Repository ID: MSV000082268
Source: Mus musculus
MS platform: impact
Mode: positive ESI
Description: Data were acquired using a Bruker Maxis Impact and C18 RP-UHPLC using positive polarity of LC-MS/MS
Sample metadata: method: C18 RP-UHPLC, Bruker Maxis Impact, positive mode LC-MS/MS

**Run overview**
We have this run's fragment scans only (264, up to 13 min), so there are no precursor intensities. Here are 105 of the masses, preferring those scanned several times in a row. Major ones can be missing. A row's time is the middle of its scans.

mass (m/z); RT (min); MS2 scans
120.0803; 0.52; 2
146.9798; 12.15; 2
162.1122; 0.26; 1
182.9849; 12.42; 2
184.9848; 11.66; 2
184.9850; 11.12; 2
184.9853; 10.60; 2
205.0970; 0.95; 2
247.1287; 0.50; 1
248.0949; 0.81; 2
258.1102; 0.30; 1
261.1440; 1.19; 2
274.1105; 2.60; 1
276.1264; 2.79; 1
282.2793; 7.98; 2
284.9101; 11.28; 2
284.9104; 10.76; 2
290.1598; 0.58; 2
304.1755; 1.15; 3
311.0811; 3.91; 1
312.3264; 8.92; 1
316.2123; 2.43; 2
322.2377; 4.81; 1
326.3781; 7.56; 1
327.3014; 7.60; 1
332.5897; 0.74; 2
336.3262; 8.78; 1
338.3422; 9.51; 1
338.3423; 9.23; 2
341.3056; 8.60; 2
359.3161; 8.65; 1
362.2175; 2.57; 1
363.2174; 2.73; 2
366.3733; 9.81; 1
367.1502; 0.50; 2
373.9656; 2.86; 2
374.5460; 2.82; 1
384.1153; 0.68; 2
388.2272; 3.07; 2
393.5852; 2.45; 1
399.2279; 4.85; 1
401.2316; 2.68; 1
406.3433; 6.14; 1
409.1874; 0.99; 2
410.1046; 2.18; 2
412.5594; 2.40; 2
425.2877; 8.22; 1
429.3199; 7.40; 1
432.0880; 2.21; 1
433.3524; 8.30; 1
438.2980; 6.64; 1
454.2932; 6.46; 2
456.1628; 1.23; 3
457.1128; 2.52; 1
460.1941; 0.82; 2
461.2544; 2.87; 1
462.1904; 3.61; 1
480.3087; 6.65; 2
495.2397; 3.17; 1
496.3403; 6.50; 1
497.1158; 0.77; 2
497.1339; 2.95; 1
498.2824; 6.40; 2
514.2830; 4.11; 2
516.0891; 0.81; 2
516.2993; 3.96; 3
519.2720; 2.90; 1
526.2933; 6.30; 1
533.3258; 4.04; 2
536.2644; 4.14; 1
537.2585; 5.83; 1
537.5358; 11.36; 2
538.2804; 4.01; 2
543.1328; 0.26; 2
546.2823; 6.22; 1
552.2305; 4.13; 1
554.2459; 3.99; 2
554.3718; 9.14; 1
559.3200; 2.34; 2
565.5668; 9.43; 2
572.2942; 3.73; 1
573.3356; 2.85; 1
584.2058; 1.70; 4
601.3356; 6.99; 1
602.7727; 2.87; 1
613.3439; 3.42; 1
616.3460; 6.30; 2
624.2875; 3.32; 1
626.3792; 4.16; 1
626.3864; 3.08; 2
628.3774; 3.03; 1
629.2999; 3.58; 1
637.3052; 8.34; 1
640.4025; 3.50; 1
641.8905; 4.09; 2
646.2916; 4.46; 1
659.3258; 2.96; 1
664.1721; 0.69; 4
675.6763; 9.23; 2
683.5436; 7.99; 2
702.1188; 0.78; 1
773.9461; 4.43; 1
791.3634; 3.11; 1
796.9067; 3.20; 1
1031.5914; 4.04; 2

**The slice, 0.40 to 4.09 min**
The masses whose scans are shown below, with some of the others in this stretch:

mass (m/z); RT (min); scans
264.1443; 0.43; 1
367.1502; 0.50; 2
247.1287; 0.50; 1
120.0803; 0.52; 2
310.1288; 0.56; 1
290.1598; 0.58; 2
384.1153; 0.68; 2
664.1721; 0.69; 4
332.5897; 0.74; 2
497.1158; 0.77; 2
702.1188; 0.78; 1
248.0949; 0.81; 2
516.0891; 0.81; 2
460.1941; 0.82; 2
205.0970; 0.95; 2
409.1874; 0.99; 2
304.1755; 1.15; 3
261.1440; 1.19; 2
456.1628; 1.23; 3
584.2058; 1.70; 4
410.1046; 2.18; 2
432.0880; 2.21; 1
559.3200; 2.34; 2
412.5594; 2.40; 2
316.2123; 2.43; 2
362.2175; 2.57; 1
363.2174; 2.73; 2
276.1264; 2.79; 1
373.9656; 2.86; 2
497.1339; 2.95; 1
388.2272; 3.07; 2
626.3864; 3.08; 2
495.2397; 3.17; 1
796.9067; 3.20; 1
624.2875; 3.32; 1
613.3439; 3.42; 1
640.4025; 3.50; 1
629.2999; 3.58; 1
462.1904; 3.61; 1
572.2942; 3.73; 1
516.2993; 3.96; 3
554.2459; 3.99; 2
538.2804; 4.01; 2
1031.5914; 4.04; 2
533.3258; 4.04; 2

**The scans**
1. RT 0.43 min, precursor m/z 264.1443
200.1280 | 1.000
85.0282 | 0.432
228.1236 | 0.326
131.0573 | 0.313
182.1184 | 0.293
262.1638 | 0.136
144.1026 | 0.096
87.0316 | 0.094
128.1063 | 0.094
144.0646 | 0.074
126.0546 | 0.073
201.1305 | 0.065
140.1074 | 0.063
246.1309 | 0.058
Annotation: Level 3: CAR 4:0;O2 | C11H21NO6 | [M+H]+. The places of the oxygens and of any double bond are not determined.
Peak assignments:
  200.1280 C10H18NO3+
  144.0646 C6H10NO3+
  140.1074 C8H14NO+
  128.1063 C7H14NO+
  126.0546 C6H8NO2+
  85.0282 C4H5O2+

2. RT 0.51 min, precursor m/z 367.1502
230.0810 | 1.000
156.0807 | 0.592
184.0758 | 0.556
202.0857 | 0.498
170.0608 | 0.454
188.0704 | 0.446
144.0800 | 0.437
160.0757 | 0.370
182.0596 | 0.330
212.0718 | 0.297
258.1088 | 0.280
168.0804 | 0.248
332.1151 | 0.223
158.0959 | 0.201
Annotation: Ion C17H23N2O7+; neutral C17H22N2O7, RDBE 8; structure open.
Peak assignments:
  258.1088 C12H18O6+•
  230.0810 C13H12NO3+
  202.0857 C12H12NO2+
  188.0704 C11H10NO2+
  184.0758 C12H10NO+
  182.0596 C12H8NO+
  168.0804 C12H10N+
  160.0757 C10H10NO+
  158.0959 C11H12N+
  156.0807 C11H10N+
  144.0800 C10H10N+

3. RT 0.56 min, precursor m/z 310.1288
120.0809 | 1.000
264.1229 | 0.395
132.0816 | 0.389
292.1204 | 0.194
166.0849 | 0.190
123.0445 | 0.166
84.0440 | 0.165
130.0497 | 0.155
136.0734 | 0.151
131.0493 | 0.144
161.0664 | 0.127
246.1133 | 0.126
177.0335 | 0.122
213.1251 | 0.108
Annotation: Ion formula C15H20NO6+; adduct and structure open. (p = 0.99). Class: Carboxylic acids and derivatives.
Chance of each structure for C15H21NO7 [M+H-H2O]+:
  O=CC(NC(Cc1ccccc1)C(=O)O)C(O)C(O)C(O)CO (27%)
  none of these (73%)
Peak assignments:
  264.1229 C14H18NO4+
  166.0849 C9H12NO2+
  131.0493 C9H7O+
  130.0497 C5H8NO3+
  123.0445 C7H7O2+
  120.0809 C8H10N+
  84.0440 C4H6NO+

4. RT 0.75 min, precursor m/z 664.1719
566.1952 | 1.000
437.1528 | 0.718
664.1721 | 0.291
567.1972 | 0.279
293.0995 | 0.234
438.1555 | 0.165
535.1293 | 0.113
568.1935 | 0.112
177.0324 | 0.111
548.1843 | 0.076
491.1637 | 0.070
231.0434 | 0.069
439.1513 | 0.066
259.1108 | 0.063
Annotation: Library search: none. No confident formula. Mass differences fit H3PO4 to 566.1952, C5H7NO3 to 535.1293.

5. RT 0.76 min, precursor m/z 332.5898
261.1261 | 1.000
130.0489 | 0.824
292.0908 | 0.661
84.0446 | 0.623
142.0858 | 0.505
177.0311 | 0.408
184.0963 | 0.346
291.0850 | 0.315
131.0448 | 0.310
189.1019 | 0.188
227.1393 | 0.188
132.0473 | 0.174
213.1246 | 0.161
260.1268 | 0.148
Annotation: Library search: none. No confident formula. Low-mass fragments fit 130.0489 C5H8NO3+, 84.0446 C4H6NO+.

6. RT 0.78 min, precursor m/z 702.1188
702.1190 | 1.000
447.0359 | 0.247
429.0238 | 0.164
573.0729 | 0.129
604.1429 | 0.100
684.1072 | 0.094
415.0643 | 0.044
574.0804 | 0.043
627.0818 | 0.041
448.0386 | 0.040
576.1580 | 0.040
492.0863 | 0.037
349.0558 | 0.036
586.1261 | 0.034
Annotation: Level 4: C24H29ClFN3O18 | [M+H]+.
Peak assignments:
  702.1190 C24H30ClFN3O18+ precursor
  684.1072 C24H28ClFN3O17+
  627.0818 C22H26ClNO18+•
  604.1429 C23H27FN3O15+
  586.1261 C20H29ClN3O15+
  576.1580 C23H29FN2O14+•

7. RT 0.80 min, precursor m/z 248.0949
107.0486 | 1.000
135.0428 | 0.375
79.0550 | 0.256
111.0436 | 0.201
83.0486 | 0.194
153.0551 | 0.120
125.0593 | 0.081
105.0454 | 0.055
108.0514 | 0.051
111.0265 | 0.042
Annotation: Tentative composition C10H18NO4S+. (p = 0.77).
Peak assignments:
  153.0551 C8H9O3+
  135.0428 C8H7O2+
  125.0593 C7H9O2+
  111.0436 C6H7O2+
  111.0265 C6H7S+
  107.0486 C7H7O+
  83.0486 C5H7O+
  79.0550 C6H7+

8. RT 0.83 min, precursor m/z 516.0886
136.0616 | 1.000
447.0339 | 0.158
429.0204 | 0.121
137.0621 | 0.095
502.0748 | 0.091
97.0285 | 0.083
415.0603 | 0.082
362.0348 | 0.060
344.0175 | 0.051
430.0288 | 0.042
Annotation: [M+H]+ of C14H23N5O12P2; best candidate, uncertain: CC(O)C(O)COP(=O)(O)OP(=O)(O)OCC1OC(n2cnc3c(N)ncnc32)C(O)C1O. (p = 0.50).
Chance of each structure for C14H23N5O12P2 [M+H]+:
  CC(O)C(O)COP(=O)(O)OP(=O)(O)OCC1OC(n2cnc3c(N)ncnc32)C(O)C1O (50%)
  none of these (50%)
Peak assignments:
  447.0339 C13H15N5O9P2+•
  429.0204 C10H15N4O11P2+
  344.0175 C11H12N3O6P2+
  136.0616 C5H6N5+
  97.0285 C5H5O2+

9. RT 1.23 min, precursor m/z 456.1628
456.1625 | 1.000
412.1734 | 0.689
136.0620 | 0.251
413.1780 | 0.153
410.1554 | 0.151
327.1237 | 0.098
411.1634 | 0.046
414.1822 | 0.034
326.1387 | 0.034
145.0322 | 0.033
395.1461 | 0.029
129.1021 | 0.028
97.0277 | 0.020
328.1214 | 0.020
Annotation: Likely formula C20H21N7O6 ([M+H]+, ion C20H22N7O6+). (p = 0.84).
Peak assignments:
  456.1625 C20H22N7O6+ precursor
  412.1734 C19H22N7O4+
  410.1554 C19H20N7O4+
  395.1461 C19H19N6O4+
  136.0620 C5H6N5+
  129.1021 C6H13N2O+

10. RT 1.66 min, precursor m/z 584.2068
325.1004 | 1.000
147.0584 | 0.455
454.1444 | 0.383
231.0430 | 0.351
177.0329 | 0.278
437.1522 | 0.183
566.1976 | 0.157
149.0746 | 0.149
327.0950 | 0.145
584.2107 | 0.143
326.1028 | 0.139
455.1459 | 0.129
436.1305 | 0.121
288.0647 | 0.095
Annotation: Tentative composition C21H38N5O10S2+. (p = 0.52).
Peak assignments:
  584.2107 C21H38N5O10S2+ precursor
  454.1444 C20H28N3O5S2+
  437.1522 C16H29N4O6S2+
  149.0746 C5H13N2OS+
  147.0584 C5H11N2OS+

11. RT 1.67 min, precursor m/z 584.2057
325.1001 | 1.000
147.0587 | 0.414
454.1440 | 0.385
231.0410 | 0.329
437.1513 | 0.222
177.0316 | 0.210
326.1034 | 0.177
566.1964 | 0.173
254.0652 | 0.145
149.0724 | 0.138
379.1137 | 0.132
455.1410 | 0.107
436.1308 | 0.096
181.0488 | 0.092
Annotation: Tentative composition C21H38N5O10S2+. (p = 0.52).
Peak assignments:
  454.1440 C20H28N3O5S2+
  379.1137 C18H23N2O3S2+
  181.0488 C9H9O4+
  147.0587 C5H11N2OS+

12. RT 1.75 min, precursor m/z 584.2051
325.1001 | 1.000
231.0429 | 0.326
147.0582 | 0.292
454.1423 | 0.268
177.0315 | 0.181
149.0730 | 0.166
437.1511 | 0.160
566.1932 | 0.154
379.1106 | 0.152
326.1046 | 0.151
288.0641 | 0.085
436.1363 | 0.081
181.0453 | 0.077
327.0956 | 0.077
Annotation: Tentative composition C21H38N5O10S2+. (p = 0.52).
Peak assignments:
  566.1932 C21H36N5O9S2+
  454.1423 C15H28N5O7S2+
  327.0956 C9H19N4O7S+
  149.0730 C5H13N2OS+
  147.0582 C5H11N2OS+

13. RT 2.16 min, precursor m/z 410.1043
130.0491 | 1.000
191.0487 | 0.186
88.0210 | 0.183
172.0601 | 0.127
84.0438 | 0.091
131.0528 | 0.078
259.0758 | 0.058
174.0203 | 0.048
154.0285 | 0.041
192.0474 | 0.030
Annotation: Tentative composition C14H24N3O7S2+. (p = 0.77).
Chance of each structure for C14H23N3O7S2 [M+H]+:
  CSCSCC(NC(=O)CCC(NC(C)=O)C(=O)O)C(=O)NCC(=O)O (in silico) (12%)
  none of these (88%)
Peak assignments:
  172.0601 C7H10NO4+
  130.0491 C5H8NO3+
  88.0210 C3H6NS+
  84.0438 C4H6NO+

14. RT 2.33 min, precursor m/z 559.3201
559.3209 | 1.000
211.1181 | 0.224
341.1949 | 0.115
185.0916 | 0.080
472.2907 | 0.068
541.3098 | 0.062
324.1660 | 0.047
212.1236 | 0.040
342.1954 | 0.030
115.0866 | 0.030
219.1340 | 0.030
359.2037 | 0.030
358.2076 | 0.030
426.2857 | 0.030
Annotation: Likely formula C23H42N8O8 ([M+H]+, ion C23H43N8O8+). (p = 0.74).
Peak assignments:
  559.3209 C23H43N8O8+ precursor
  541.3098 C23H41N8O7+
  426.2857 C22H34N8O+•
  359.2037 C14H27N6O5+
  358.2076 C15H28N5O5+
  324.1660 C14H22N5O4+
  211.1181 C9H15N4O2+
  185.0916 C8H13N2O3+
  115.0866 C5H11N2O+

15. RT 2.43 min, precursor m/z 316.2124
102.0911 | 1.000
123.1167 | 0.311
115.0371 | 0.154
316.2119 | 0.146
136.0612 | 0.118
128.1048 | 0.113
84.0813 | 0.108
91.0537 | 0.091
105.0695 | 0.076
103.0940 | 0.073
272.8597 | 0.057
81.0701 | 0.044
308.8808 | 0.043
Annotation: Likely formula C16H29NO5 ([M+H]+, ion C16H30NO5+). (p = 0.89).
Chance of each structure for C16H29NO5 [M+H]+:
  COC(=O)CCC(=O)OCCN1C(C)(C)CC(O)CC1(C)C (11%)
  CC1(C)CC(OC(=O)CCCC(=O)O)CC(C)(C)N1CCO (in silico) (3%)
  COC(=O)CCC(=O)OC1CC(C)(C)N(CCO)C(C)(C)C1 (in silico) (3%)
  none of these (83%)
Peak assignments:
  316.2119 C16H30NO5+ precursor
  123.1167 C9H15+
  105.0695 C8H9+
  102.0911 C5H12NO+
  91.0537 C7H7+
  84.0813 C5H10N+
  81.0701 C6H9+

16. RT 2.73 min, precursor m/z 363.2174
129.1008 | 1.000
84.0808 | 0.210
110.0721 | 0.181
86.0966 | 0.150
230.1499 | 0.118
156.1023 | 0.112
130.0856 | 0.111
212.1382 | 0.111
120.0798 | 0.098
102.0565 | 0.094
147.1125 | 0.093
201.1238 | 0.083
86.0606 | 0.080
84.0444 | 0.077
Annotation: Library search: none. No confident formula. Low-mass fragments fit 147.1125 C6H15N2O2+, 120.0798 C8H10N+, 86.0966 C5H12N+, 84.0808 C5H10N+, 84.0444 C4H6NO+.

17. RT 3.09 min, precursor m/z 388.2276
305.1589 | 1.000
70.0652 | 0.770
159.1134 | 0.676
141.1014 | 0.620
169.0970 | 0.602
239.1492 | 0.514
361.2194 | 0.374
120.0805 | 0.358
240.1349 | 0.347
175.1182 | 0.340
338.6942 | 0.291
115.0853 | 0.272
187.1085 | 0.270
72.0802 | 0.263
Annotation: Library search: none. No confident formula. Low-mass fragments fit 169.0970 C8H13N2O2+, 120.0805 C8H10N+, 72.0802 C4H10N+, 70.0652 C4H8N+.

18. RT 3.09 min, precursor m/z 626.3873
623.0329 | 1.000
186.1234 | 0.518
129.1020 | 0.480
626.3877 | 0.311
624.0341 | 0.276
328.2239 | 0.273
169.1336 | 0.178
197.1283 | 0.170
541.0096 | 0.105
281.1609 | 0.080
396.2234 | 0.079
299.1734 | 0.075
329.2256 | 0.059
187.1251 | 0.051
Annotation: Likely formula C29H51N7O8 ([M+H]+, ion C29H52N7O8+). (p = 0.91).
Peak assignments:
  626.3877 C29H52N7O8+ precursor
  396.2234 C18H30N5O5+
  328.2239 C17H26N7+
  281.1609 C13H21N4O3+
  197.1283 C10H17N2O2+
  186.1234 C8H16N3O2+
  169.1336 C9H17N2O+
  129.1020 C6H13N2O+

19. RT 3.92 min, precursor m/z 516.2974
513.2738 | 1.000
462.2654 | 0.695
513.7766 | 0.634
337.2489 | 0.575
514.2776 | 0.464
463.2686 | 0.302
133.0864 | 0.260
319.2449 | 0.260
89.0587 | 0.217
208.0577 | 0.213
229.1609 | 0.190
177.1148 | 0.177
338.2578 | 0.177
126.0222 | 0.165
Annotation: Ion formula C26H46NO7S+; adduct and structure open. This scan alone may not settle the call.

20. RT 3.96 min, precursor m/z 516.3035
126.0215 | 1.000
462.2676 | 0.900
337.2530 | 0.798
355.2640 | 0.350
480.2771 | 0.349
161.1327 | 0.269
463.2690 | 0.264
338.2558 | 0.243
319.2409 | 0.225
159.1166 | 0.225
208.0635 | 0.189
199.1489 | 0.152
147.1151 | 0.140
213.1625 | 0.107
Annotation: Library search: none. No confident formula. Low-mass fragments fit 161.1327 C12H17+, 159.1166 C12H15+.

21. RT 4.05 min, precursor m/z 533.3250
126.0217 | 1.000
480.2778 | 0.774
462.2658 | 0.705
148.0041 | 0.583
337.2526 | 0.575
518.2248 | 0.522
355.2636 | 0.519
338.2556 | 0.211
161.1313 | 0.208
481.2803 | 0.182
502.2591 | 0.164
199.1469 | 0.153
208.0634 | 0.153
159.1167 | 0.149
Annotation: Likely taurohyocholic acid, CC(CCC(=O)NCCS(=O)(=O)O)C1CCC2C3C(O)C(O)C4CC(O)CCC4(C)C3CCC12C or a close isomer (C26H45NO7S, [M+NH4]+). (p = 0.80).
Chance of each structure for C26H45NO7S [M+NH4]+:
  taurohyocholic acid, CC(CCC(=O)NCCS(=O)(=O)O)C1CCC2C3C(O)C(O)C4CC(O)CCC4(C)C3CCC12C (18%)
  CC(CCC(=O)NCCS(=O)(=O)O)C1CCC2C3(O)CCC4CC(O)CCC4(C)C3CC(O)C12C (6%)
  none of these (76%)
Peak assignments:
  480.2778 C26H42NO5S+
  462.2658 C26H40NO4S+
  355.2636 C24H35O2+
  337.2526 C24H33O+
  208.0634 C7H14NO4S+
  199.1469 C15H19+
  161.1313 C12H17+
  159.1167 C12H15+
  126.0217 C2H8NO3S+

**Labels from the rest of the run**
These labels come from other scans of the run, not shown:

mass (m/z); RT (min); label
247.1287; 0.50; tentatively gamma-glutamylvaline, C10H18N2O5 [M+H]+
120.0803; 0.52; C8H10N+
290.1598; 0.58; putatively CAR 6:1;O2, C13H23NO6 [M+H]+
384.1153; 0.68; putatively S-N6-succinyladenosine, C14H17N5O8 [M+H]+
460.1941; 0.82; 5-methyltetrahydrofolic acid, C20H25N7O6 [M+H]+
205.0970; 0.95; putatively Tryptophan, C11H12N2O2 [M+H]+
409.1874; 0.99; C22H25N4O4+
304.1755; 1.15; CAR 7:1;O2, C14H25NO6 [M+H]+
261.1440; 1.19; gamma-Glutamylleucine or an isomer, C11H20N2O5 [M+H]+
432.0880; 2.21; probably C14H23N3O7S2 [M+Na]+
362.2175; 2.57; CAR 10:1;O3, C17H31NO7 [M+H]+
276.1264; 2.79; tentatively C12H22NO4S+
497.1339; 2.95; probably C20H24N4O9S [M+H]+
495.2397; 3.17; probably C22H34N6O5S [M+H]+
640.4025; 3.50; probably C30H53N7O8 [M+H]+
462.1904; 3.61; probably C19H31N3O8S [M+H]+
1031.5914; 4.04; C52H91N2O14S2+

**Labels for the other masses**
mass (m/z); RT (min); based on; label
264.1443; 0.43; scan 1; CAR 4:0;O2, C11H21NO6 [M+H]+
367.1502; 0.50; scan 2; C17H23N2O7+
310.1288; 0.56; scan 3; C15H20NO6+
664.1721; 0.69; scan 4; not assigned
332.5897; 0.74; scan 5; not assigned
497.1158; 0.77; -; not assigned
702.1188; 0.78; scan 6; probably C24H29ClFN3O18 [M+H]+
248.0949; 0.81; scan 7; tentatively C10H18NO4S+
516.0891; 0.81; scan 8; tentatively CC(O)C(O)COP(=O)(O)OP(=O)(O)OCC1OC(n2cnc3c(N)ncnc32)C(O)C1O, C14H23N5O12P2 [M+H]+
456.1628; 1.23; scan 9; probably C20H21N7O6 [M+H]+
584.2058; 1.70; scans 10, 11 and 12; tentatively C21H38N5O10S2+
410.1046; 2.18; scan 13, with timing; probably [M+H]+ of the molecule that gives 432.0880 (C14H23N3O7S2)
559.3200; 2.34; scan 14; probably C23H42N8O8 [M+H]+
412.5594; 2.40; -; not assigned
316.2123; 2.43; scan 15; probably C16H29NO5 [M+H]+
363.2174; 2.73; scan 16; not assigned
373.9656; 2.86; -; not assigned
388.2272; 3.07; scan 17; not assigned
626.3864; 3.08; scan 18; probably C29H51N7O8 [M+H]+
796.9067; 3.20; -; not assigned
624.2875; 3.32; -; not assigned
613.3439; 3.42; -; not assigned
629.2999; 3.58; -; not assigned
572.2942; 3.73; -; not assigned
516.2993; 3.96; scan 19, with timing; probably [M+H]+ of the molecule that gives 533.3258 (likely taurohyocholic acid or an isomer)
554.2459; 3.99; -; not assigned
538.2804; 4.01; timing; probably [M+Na]+ of the molecule that gives 533.3258 (likely taurohyocholic acid or an isomer)
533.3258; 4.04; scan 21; likely taurohyocholic acid or an isomer, C26H45NO7S [M+NH4]+

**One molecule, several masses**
- At 2.21 min, 2 masses probably come from one molecule, C14H23N3O7S2: 432.0880 [M+Na]+ and 410.1046 [M+H]+.
- At 4.04 min, 3 masses probably come from one molecule, likely taurohyocholic acid or an isomer (C26H45NO7S): 533.3258 [M+NH4]+, 516.2993 [M+H]+ and 538.2804 [M+Na]+.